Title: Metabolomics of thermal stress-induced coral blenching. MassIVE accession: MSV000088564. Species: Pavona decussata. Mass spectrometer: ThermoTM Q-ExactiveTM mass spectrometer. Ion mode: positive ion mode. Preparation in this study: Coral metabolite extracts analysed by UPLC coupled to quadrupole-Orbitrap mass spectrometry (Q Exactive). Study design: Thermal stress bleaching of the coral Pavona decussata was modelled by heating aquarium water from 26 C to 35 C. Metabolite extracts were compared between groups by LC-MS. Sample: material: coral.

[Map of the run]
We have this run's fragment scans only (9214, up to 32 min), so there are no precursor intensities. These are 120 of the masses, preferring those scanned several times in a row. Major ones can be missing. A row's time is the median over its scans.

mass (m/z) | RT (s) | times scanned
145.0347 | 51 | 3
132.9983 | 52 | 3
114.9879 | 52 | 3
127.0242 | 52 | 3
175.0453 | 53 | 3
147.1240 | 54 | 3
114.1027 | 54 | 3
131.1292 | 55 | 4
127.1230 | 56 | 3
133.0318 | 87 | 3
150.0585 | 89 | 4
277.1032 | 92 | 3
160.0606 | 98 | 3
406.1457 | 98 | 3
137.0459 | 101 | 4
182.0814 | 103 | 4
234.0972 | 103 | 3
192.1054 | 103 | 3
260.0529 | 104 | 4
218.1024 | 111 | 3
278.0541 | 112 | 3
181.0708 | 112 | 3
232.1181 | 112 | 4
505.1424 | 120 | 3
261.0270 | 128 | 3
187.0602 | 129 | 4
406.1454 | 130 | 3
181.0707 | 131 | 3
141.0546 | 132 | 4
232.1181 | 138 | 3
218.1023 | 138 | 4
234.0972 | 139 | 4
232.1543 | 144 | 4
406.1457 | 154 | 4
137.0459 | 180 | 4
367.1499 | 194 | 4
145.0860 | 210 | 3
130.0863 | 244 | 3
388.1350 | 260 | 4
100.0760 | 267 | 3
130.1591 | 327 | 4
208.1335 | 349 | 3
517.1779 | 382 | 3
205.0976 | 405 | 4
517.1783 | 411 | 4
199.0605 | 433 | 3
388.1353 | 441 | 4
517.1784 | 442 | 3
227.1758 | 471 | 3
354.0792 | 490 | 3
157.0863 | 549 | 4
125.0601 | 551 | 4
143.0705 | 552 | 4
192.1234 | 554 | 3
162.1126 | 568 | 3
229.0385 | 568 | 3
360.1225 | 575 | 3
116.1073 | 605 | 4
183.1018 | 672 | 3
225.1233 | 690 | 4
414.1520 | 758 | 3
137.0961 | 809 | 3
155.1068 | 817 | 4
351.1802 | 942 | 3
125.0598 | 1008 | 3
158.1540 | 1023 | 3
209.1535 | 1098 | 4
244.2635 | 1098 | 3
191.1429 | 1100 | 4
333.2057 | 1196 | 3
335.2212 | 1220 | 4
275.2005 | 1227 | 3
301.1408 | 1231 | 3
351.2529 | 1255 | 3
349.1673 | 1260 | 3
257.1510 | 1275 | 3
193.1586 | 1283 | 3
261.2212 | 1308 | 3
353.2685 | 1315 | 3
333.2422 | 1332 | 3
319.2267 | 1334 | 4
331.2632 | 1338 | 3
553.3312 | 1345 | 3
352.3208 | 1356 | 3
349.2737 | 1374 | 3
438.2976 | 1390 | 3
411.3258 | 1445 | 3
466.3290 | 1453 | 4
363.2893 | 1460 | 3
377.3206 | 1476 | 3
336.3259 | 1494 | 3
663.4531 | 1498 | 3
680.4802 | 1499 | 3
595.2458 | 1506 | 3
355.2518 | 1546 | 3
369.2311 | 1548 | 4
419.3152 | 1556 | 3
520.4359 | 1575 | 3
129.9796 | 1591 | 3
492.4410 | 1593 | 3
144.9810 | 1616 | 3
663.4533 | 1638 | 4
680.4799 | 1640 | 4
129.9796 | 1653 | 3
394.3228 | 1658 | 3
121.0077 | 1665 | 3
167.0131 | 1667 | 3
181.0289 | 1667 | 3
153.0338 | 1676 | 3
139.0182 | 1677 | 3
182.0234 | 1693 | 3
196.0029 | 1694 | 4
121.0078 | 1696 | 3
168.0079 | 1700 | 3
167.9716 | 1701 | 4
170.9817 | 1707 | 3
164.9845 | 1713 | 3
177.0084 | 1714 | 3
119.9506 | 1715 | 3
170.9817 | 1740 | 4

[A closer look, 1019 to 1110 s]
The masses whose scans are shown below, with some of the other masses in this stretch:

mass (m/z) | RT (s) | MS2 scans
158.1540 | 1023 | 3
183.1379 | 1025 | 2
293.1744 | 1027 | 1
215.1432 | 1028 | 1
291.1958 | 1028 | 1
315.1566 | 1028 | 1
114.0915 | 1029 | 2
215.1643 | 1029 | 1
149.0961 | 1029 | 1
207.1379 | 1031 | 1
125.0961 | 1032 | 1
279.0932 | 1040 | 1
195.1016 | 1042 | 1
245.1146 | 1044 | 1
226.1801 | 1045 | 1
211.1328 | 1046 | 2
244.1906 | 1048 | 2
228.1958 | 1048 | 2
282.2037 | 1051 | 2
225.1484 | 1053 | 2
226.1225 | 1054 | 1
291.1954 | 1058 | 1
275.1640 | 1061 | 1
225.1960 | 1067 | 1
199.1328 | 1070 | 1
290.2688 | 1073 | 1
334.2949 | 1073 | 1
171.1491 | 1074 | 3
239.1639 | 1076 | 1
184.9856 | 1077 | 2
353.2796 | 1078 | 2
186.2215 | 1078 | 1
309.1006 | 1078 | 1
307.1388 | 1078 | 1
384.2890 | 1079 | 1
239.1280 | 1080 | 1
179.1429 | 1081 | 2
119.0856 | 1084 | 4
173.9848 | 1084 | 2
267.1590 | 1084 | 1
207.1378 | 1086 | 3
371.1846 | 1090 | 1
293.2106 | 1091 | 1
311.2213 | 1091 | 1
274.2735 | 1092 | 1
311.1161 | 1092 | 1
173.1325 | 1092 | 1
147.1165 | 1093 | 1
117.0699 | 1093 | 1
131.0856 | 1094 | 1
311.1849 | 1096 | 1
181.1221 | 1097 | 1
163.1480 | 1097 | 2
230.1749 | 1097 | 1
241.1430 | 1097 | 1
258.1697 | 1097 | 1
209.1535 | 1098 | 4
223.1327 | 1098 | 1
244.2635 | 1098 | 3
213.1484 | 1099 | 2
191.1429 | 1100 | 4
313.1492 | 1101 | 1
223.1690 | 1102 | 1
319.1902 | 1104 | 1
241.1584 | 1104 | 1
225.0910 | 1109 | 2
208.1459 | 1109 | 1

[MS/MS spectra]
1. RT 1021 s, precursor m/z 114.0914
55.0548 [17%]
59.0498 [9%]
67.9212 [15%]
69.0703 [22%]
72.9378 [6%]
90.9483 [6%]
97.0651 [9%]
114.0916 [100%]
The ion is C6H12NO+.
Assigned peaks: 55.0548 = C4H7+ (C2H5NO lost); 59.0498 = C3H7O+ (C3H5N lost); 69.0703 = C5H9+ (CH3NO lost); 97.0651 = C6H9O+ (NH3 lost); 114.0916 = precursor

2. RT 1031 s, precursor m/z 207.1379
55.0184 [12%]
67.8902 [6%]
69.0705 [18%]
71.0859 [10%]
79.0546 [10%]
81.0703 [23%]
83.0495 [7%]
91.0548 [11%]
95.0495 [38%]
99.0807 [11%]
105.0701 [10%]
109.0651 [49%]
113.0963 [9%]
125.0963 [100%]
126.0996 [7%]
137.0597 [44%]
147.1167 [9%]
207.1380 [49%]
The ion is C13H19O2+.
Assigned peaks: 55.0184 = C3H3O+; 69.0705 = C5H9+; 71.0859 = C5H11+; 79.0546 = C6H7+; 81.0703 = C6H9+; 83.0495 = C5H7O+; 91.0548 = C7H7+; 95.0495 = C6H7O+; 99.0807 = C6H11O+; 105.0701 = C8H9+; 109.0651 = C7H9O+ (C6H10O lost); 113.0963 = C7H13O+ (C6H6O lost); 125.0963 = C8H13O+ (C5H6O lost); 137.0597 = C8H9O2+ (C5H10 lost); 147.1167 = C11H15+ (C2H4O2 lost); 207.1380 = precursor

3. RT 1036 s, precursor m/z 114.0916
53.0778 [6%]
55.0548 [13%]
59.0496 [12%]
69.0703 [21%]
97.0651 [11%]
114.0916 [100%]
The ion is C6H12NO+.
Assigned peaks: 55.0548 = C4H7+ (C2H5NO lost); 59.0496 = C3H7O+ (C3H5N lost); 69.0703 = C5H9+ (CH3NO lost); 97.0651 = C6H9O+ (NH3 lost); 114.0916 = precursor

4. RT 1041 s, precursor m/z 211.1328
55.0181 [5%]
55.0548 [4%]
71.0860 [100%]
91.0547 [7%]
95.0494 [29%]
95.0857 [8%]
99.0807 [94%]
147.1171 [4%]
The ion is C12H19O3+.
Assigned peaks: 55.0181 = C3H3O+; 55.0548 = C4H7+; 71.0860 = C5H11+; 91.0547 = C7H7+; 95.0494 = C6H7O+; 95.0857 = C7H11+; 99.0807 = C6H11O+; 147.1171 = C11H15+ (CH2O2 + H2O lost)

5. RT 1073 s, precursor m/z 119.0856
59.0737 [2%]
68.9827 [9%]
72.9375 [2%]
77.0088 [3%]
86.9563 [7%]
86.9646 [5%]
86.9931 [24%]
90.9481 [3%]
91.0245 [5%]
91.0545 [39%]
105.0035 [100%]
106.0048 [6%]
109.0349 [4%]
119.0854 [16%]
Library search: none. No formula scored well. Precursor loses C2H4 to 91.0545. Small ions: 91.0545 C7H7+.

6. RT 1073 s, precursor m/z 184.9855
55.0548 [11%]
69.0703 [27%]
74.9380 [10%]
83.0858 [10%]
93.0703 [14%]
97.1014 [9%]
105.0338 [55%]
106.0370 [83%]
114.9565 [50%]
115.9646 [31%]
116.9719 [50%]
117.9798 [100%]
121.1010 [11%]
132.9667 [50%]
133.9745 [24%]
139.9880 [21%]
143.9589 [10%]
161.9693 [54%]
Likely inorganic or metal-containing ion.

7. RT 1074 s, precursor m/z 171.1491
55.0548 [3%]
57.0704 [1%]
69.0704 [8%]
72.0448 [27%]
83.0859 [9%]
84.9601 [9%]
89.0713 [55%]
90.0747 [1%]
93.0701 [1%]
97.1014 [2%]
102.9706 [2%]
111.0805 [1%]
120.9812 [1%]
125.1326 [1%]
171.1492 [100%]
[M+H]+ of C9H18N2O; best candidate, uncertain: 3-Cyclohexyl-1,1-dimethylurea, CN(C)C(=O)NC1CCCCC1.
Assigned peaks: 55.0548 = C4H7+; 69.0704 = C5H9+; 72.0448 = C3H6NO+ (C6H13N lost); 83.0859 = C6H11+ (C3H8N2O lost); 89.0713 = C3H9N2O+ (C6H10 lost); 97.1014 = C7H13+ (C2H6N2O lost); 171.1492 = precursor
Ranked candidates for C9H18N2O [M+H]+: 3-Cyclohexyl-1,1-dimethylurea, CN(C)C(=O)NC1CCCCC1 (0.62); something else (0.38)

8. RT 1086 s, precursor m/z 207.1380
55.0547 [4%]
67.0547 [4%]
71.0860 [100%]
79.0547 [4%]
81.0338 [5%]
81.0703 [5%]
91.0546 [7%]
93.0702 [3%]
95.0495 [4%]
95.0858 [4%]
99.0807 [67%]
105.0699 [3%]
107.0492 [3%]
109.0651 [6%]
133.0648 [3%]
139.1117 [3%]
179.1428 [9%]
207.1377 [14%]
The ion is C13H19O2+.
Assigned peaks: 67.0547 = C5H7+; 71.0860 = C5H11+; 79.0547 = C6H7+; 81.0338 = C5H5O+; 81.0703 = C6H9+; 91.0546 = C7H7+; 95.0495 = C6H7O+; 99.0807 = C6H11O+; 109.0651 = C7H9O+ (C6H10O lost); 179.1428 = C12H19O+ (CO lost); 207.1377 = precursor

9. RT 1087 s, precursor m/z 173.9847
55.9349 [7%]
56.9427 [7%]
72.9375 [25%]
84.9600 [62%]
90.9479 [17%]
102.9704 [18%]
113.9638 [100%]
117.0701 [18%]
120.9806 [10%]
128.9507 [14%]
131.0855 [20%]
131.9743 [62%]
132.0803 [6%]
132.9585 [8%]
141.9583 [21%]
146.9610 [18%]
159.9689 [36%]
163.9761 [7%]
Likely inorganic or metal-containing ion.

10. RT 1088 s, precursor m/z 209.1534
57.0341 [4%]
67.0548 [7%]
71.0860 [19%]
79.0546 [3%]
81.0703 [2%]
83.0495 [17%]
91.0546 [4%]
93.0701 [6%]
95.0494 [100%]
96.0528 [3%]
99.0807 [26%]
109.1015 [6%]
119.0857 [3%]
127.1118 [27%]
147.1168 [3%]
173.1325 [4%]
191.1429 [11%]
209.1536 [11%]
The ion is C13H21O2+.
Assigned peaks: 67.0548 = C5H7+; 71.0860 = C5H11+; 83.0495 = C5H7O+; 91.0546 = C7H7+; 93.0701 = C7H9+; 95.0494 = C6H7O+; 99.0807 = C6H11O+; 109.1015 = C8H13+; 127.1118 = C8H15O+ (C5H6O lost); 191.1429 = C13H19O+ (H2O lost); 209.1536 = precursor

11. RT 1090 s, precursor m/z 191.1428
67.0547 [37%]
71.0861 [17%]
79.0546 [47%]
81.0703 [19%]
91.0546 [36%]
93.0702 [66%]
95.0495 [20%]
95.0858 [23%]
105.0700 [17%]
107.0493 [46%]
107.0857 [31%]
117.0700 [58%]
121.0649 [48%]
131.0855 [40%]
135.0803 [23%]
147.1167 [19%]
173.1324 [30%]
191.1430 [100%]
The ion is C13H19O+.
Assigned peaks: 67.0547 = C5H7+; 71.0861 = C5H11+; 79.0546 = C6H7+; 81.0703 = C6H9+; 91.0546 = C7H7+; 93.0702 = C7H9+ (C6H10O lost); 95.0495 = C6H7O+ (C7H12 lost); 95.0858 = C7H11+ (C6H8O lost); 105.0700 = C8H9+ (C5H10O lost); 107.0493 = C7H7O+ (C6H12 lost); 107.0857 = C8H11+ (C5H8O lost); 117.0700 = C9H9+ (C4H10O lost); 121.0649 = C8H9O+ (C5H10 lost); 131.0855 = C10H11+ (C3H8O lost); 135.0803 = C9H11O+ (C4H8 lost); 147.1167 = C11H15+ (C2H4O lost); 173.1324 = C13H17+ (H2O lost); 191.1430 = precursor

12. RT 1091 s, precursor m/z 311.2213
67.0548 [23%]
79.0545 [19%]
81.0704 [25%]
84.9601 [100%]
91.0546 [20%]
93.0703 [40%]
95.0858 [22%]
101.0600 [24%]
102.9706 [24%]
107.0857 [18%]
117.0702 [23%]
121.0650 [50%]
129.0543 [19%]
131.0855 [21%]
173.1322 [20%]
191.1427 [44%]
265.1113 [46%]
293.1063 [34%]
Tentative composition C18H31O4+.
Assigned peaks: 67.0548 = C5H7+; 79.0545 = C6H7+; 81.0704 = C6H9+; 91.0546 = C7H7+; 93.0703 = C7H9+; 95.0858 = C7H11+; 101.0600 = C5H9O2+; 107.0857 = C8H11+; 117.0702 = C9H9+; 121.0650 = C8H9O+; 129.0543 = C6H9O3+; 131.0855 = C10H11+; 191.1427 = C13H19O+

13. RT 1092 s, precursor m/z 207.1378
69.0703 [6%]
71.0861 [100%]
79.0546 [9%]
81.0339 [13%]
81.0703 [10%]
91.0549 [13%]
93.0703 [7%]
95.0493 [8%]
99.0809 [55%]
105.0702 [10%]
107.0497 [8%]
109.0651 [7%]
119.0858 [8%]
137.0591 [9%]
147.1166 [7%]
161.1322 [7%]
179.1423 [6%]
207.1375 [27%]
The ion is C13H19O2+.
Assigned peaks: 69.0703 = C5H9+; 71.0861 = C5H11+; 79.0546 = C6H7+; 81.0339 = C5H5O+; 81.0703 = C6H9+; 91.0549 = C7H7+; 93.0703 = C7H9+; 95.0493 = C6H7O+; 99.0809 = C6H11O+; 105.0702 = C8H9+; 107.0497 = C7H7O+; 109.0651 = C7H9O+ (C6H10O lost); 119.0858 = C9H11+ (C4H8O2 lost); 137.0591 = C8H9O2+ (C5H10 lost); 147.1166 = C11H15+ (C2H4O2 lost); 161.1322 = C12H17+ (CH2O2 lost); 207.1375 = precursor

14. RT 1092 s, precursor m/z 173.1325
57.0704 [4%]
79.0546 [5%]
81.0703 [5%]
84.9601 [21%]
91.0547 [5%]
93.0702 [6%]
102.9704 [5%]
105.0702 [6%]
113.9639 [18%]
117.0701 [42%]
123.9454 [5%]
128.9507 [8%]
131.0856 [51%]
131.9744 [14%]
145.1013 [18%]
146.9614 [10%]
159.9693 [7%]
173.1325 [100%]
The ion is C13H17+.
Assigned peaks: 57.0704 = C4H9+; 79.0546 = C6H7+ (C7H10 lost); 81.0703 = C6H9+ (C7H8 lost); 91.0547 = C7H7+ (C6H10 lost); 93.0702 = C7H9+ (C6H8 lost); 105.0702 = C8H9+ (C5H8 lost); 117.0701 = C9H9+ (C4H8 lost); 131.0856 = C10H11+ (C3H6 lost); 145.1013 = C11H13+ (C2H4 lost); 173.1325 = precursor

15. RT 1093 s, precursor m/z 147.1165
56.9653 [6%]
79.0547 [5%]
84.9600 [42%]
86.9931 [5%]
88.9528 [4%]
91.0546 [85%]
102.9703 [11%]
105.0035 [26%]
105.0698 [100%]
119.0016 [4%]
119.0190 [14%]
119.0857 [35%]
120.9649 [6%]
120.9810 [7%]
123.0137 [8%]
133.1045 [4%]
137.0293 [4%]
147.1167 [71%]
The ion is C11H15+. May be an in-source fragment.
Assigned peaks: 79.0547 = C6H7+ (C5H8 lost); 91.0546 = C7H7+ (C4H8 lost); 105.0698 = C8H9+ (C3H6 lost); 119.0857 = C9H11+ (C2H4 lost); 147.1167 = precursor

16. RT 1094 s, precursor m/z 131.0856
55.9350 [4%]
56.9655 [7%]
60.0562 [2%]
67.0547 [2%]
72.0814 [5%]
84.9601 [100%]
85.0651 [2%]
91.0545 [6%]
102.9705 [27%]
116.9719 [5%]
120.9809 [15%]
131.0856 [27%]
The ion is C10H11+. May be an in-source fragment. Some main peaks are unassigned, so the spectrum may be mixed.

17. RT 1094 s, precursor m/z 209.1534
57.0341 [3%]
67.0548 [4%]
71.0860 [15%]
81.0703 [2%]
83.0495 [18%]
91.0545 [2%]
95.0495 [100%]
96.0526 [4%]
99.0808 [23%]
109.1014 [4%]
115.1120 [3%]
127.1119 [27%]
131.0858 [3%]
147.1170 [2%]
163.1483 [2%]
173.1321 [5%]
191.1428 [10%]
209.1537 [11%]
The ion is C13H21O2+.
Assigned peaks: 67.0548 = C5H7+; 71.0860 = C5H11+; 83.0495 = C5H7O+; 95.0495 = C6H7O+; 99.0808 = C6H11O+; 109.1014 = C8H13+; 127.1119 = C8H15O+ (C5H6O lost); 173.1321 = C13H17+ (2 H2O lost); 191.1428 = C13H19O+ (H2O lost); 209.1537 = precursor

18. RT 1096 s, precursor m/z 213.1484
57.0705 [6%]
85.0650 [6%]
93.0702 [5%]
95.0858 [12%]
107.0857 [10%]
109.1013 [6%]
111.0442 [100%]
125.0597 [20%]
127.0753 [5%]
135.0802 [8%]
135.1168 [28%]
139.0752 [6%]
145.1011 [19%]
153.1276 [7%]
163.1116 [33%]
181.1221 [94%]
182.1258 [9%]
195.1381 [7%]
The ion is C12H21O3+.
Assigned peaks: 57.0705 = C4H9+; 85.0650 = C5H9O+; 93.0702 = C7H9+; 95.0858 = C7H11+; 107.0857 = C8H11+; 109.1013 = C8H13+; 111.0442 = C6H7O2+; 125.0597 = C7H9O2+ (C5H12O lost); 127.0753 = C7H11O2+ (C5H10O lost); 135.0802 = C9H11O+; 135.1168 = C10H15+ (C2H6O3 lost); 139.0752 = C8H11O2+ (C4H10O lost); 145.1011 = C11H13+; 153.1276 = C10H17O+ (C2H4O2 lost); 163.1116 = C11H15O+; 181.1221 = C11H17O2+ (CH4O lost); 195.1381 = C12H19O2+ (H2O lost)

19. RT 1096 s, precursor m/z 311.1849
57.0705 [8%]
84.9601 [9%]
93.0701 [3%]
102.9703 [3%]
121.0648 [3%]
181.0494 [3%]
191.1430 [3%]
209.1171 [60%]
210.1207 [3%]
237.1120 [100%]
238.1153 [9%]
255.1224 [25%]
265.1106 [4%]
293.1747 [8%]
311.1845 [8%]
Tentative composition C17H27O5+.
Assigned peaks: 57.0705 = C4H9+; 209.1171 = C12H17O3+; 237.1120 = C13H17O4+ (C4H10O lost); 255.1224 = C13H19O5+ (C4H8 lost); 293.1747 = C17H25O4+ (H2O lost); 311.1845 = precursor

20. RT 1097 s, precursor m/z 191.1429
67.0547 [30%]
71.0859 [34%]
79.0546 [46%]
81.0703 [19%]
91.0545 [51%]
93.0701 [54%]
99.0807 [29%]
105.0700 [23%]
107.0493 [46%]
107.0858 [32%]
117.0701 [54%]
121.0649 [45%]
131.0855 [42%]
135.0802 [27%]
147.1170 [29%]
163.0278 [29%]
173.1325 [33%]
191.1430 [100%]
The ion is C13H19O+.
Assigned peaks: 67.0547 = C5H7+; 71.0859 = C5H11+; 79.0546 = C6H7+; 81.0703 = C6H9+; 91.0545 = C7H7+; 93.0701 = C7H9+ (C6H10O lost); 99.0807 = C6H11O+ (C7H8 lost); 105.0700 = C8H9+ (C5H10O lost); 107.0493 = C7H7O+ (C6H12 lost); 107.0858 = C8H11+ (C5H8O lost); 117.0701 = C9H9+ (C4H10O lost); 121.0649 = C8H9O+ (C5H10 lost); 131.0855 = C10H11+ (C3H8O lost); 135.0802 = C9H11O+ (C4H8 lost); 147.1170 = C11H15+ (C2H4O lost); 173.1325 = C13H17+ (H2O lost); 191.1430 = precursor

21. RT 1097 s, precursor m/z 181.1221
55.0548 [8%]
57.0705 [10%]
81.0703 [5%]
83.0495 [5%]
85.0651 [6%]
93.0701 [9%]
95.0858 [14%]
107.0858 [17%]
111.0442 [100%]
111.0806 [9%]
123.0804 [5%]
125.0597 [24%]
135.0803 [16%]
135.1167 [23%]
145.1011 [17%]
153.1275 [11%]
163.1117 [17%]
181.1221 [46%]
The ion is C11H17O2+.
Assigned peaks: 55.0548 = C4H7+; 57.0705 = C4H9+; 81.0703 = C6H9+; 83.0495 = C5H7O+ (C6H10O lost); 85.0651 = C5H9O+ (C6H8O lost); 93.0701 = C7H9+ (C4H8O2 lost); 95.0858 = C7H11+ (C4H6O2 lost); 107.0858 = C8H11+ (C3H6O2 lost); 111.0442 = C6H7O2+ (C5H10 lost); 111.0806 = C7H11O+ (C4H6O lost); 123.0804 = C8H11O+ (C3H6O lost); 125.0597 = C7H9O2+ (C4H8 lost); 135.0803 = C9H11O+ (C2H6O lost); 135.1167 = C10H15+ (CH2O2 lost); 145.1011 = C11H13+ (2 H2O lost); 153.1275 = C10H17O+ (CO lost); 163.1117 = C11H15O+ (H2O lost); 181.1221 = precursor

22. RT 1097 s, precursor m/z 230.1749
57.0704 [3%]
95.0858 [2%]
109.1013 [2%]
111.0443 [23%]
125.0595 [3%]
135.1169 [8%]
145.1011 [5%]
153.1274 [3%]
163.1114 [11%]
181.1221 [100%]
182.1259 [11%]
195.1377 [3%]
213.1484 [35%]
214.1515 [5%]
C12H24NO3+; most likely C12H20O3 as [M+NH4]+. No structure assigned.
Assigned peaks: 111.0443 = C6H7O2+; 135.1169 = C10H15+; 145.1011 = C11H13+; 163.1114 = C11H15O+; 181.1221 = C11H17O2+; 213.1484 = C12H21O3+ (NH3 lost)

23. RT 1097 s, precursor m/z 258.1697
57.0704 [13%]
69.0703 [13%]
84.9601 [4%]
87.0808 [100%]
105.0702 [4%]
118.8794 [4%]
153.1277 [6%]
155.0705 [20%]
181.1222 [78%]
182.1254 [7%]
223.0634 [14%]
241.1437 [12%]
The ion is C13H24NO4+.
Assigned peaks: 57.0704 = C4H9+; 69.0703 = C5H9+; 87.0808 = C5H11O+; 105.0702 = C8H9+; 153.1277 = C10H17O+; 155.0705 = C8H11O3+; 181.1222 = C11H17O2+ (C2H7NO2 lost); 241.1437 = C13H21O4+ (NH3 lost)

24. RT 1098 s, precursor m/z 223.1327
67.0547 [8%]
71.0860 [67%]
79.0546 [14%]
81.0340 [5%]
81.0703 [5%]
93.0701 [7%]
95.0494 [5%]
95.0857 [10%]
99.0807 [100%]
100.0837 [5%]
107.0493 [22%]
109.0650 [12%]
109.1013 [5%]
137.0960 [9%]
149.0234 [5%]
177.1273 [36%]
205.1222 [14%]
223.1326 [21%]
The ion is C13H19O3+.
Assigned peaks: 67.0547 = C5H7+; 71.0860 = C5H11+; 79.0546 = C6H7+; 81.0340 = C5H5O+; 81.0703 = C6H9+; 93.0701 = C7H9+; 95.0494 = C6H7O+; 95.0857 = C7H11+; 99.0807 = C6H11O+; 107.0493 = C7H7O+; 109.0650 = C7H9O+; 109.1013 = C8H13+; 137.0960 = C9H13O+ (C4H6O2 lost); 177.1273 = C12H17O+ (CH2O2 lost); 205.1222 = C13H17O2+ (H2O lost); 223.1326 = precursor

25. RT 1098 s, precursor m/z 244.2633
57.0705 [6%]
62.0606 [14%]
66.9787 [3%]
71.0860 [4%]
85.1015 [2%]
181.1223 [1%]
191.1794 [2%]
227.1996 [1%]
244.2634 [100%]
C15H34NO+; most likely C15H33NO as [M+H]+. No structure assigned.
Assigned peaks: 57.0705 = C4H9+; 62.0606 = C2H8NO+; 71.0860 = C5H11+; 85.1015 = C6H13+; 244.2634 = precursor
Ranked candidates for C15H33NO [M+H]+: 2-(tridecan-2-ylamino)ethanol, CCCCCCCCCCCC(C)NCCO (0.15); something else (0.85)

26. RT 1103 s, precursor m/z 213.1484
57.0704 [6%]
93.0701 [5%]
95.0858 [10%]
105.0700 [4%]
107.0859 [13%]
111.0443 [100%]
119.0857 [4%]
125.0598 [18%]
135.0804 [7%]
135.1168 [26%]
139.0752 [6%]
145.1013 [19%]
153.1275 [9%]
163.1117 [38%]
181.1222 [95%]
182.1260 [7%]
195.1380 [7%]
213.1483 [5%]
Elutes with scan 22, and the two masses fit one molecule, C12H20O3, as [M+NH4]+ there and [M+H]+ here. The ion is then C12H21O3+.
Assigned peaks: 57.0704 = C4H9+; 93.0701 = C7H9+; 95.0858 = C7H11+; 105.0700 = C8H9+; 107.0859 = C8H11+; 111.0443 = C6H7O2+; 119.0857 = C9H11+; 125.0598 = C7H9O2+ (C5H12O lost); 135.0804 = C9H11O+; 135.1168 = C10H15+ (C2H6O3 lost); 139.0752 = C8H11O2+ (C4H10O lost); 145.1013 = C11H13+; 153.1275 = C10H17O+ (C2H4O2 lost); 163.1117 = C11H15O+; 181.1222 = C11H17O2+ (CH4O lost); 195.1380 = C12H19O2+ (H2O lost); 213.1483 = precursor

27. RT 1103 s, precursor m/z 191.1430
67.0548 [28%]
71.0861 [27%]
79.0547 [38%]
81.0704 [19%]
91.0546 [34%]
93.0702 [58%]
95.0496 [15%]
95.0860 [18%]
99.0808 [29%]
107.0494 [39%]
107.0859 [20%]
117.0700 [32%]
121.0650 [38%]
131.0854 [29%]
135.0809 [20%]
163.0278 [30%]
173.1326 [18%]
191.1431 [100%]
The ion is C13H19O+.
Assigned peaks: 67.0548 = C5H7+; 71.0861 = C5H11+; 79.0547 = C6H7+; 81.0704 = C6H9+; 91.0546 = C7H7+; 93.0702 = C7H9+ (C6H10O lost); 95.0496 = C6H7O+ (C7H12 lost); 95.0860 = C7H11+ (C6H8O lost); 99.0808 = C6H11O+ (C7H8 lost); 107.0494 = C7H7O+ (C6H12 lost); 107.0859 = C8H11+ (C5H8O lost); 117.0700 = C9H9+ (C4H10O lost); 121.0650 = C8H9O+ (C5H10 lost); 131.0854 = C10H11+ (C3H8O lost); 135.0809 = C9H11O+ (C4H8 lost); 173.1326 = C13H17+ (H2O lost); 191.1431 = precursor

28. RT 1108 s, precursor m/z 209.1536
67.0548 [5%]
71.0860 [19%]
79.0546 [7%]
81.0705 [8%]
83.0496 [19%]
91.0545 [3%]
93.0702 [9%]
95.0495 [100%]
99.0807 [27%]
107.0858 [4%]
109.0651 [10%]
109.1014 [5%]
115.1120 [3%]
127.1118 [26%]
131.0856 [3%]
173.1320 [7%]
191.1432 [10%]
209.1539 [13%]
The ion is C13H21O2+.
Assigned peaks: 67.0548 = C5H7+; 71.0860 = C5H11+; 79.0546 = C6H7+; 81.0705 = C6H9+; 83.0496 = C5H7O+; 93.0702 = C7H9+; 95.0495 = C6H7O+; 99.0807 = C6H11O+; 109.0651 = C7H9O+; 109.1014 = C8H13+; 127.1118 = C8H15O+ (C5H6O lost); 173.1320 = C13H17+ (2 H2O lost); 191.1432 = C13H19O+ (H2O lost); 209.1539 = precursor

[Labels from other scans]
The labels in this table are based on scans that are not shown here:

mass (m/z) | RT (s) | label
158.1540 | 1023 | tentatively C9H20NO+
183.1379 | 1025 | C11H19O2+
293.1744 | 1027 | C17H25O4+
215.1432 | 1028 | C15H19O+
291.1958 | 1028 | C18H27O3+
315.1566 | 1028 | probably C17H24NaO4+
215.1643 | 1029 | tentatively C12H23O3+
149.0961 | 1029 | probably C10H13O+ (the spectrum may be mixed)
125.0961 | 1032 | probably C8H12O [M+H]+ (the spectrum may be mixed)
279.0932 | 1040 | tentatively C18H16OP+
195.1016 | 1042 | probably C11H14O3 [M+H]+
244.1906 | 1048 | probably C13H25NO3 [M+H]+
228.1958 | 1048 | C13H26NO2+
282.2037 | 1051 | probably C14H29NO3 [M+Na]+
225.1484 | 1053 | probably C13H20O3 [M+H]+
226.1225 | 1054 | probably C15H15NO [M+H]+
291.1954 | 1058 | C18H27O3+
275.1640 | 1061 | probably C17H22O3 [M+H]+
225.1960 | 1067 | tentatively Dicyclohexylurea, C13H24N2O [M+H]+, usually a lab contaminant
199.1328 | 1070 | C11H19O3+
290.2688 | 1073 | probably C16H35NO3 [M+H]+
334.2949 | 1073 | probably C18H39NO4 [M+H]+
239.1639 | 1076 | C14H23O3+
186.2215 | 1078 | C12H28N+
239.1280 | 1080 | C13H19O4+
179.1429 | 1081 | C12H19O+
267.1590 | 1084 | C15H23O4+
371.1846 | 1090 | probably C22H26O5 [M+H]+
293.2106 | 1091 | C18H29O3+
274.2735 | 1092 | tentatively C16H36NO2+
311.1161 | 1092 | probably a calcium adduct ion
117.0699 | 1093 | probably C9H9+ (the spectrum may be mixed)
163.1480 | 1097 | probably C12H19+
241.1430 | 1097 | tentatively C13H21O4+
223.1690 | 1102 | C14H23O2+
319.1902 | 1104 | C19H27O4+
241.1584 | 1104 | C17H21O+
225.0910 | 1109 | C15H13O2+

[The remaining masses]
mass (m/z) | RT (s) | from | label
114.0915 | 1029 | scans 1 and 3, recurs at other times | C6H12NO+ (perhaps background, or a peak's tail)
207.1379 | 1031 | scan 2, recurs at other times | C13H19O2+ (perhaps background, or a peak's tail)
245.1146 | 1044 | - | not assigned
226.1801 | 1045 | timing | probably [M+H-H2O]+ of the molecule that gives 244.1906 (C13H25NO3)
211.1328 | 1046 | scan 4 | C12H19O3+
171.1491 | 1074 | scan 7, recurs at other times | tentatively 3-Cyclohexyl-1,1-dimethylurea, C9H18N2O [M+H]+ (perhaps background, or a peak's tail)
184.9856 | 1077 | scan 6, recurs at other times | probably an inorganic or metal-containing ion (perhaps background, or a peak's tail)
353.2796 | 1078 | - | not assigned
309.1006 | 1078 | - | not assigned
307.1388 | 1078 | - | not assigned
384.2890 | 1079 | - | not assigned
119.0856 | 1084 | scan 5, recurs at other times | not assigned (perhaps background, or a peak's tail)
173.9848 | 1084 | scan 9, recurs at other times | probably an inorganic or metal-containing ion (perhaps background, or a peak's tail)
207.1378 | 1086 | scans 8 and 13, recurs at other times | C13H19O2+ (perhaps background, or a peak's tail)
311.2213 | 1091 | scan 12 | tentatively C18H31O4+
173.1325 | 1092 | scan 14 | C13H17+
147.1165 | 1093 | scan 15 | probably C11H15+
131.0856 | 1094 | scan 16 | probably C10H11+ (the spectrum may be mixed)
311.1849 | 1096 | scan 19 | tentatively C17H27O5+
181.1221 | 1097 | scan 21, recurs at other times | C11H17O2+ (perhaps background, or a peak's tail)
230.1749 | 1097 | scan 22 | probably C12H20O3 [M+NH4]+
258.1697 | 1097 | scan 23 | C13H24NO4+
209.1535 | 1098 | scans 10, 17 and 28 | C13H21O2+
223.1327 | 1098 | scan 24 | C13H19O3+
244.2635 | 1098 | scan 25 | probably C15H33NO [M+H]+
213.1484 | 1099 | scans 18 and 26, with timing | probably [M+H]+ of the molecule that gives 230.1749 (C12H20O3)
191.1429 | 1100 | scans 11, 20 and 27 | C13H19O+
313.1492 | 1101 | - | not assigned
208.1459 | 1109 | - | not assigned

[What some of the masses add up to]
- At 1048 s, 2 masses probably come from one molecule, C13H25NO3: 244.1906 [M+H]+ and 226.1801 [M+H-H2O]+.
- At 1097 s, 2 masses probably come from one molecule, C12H20O3: 230.1749 [M+NH4]+ and 213.1484 [M+H]+.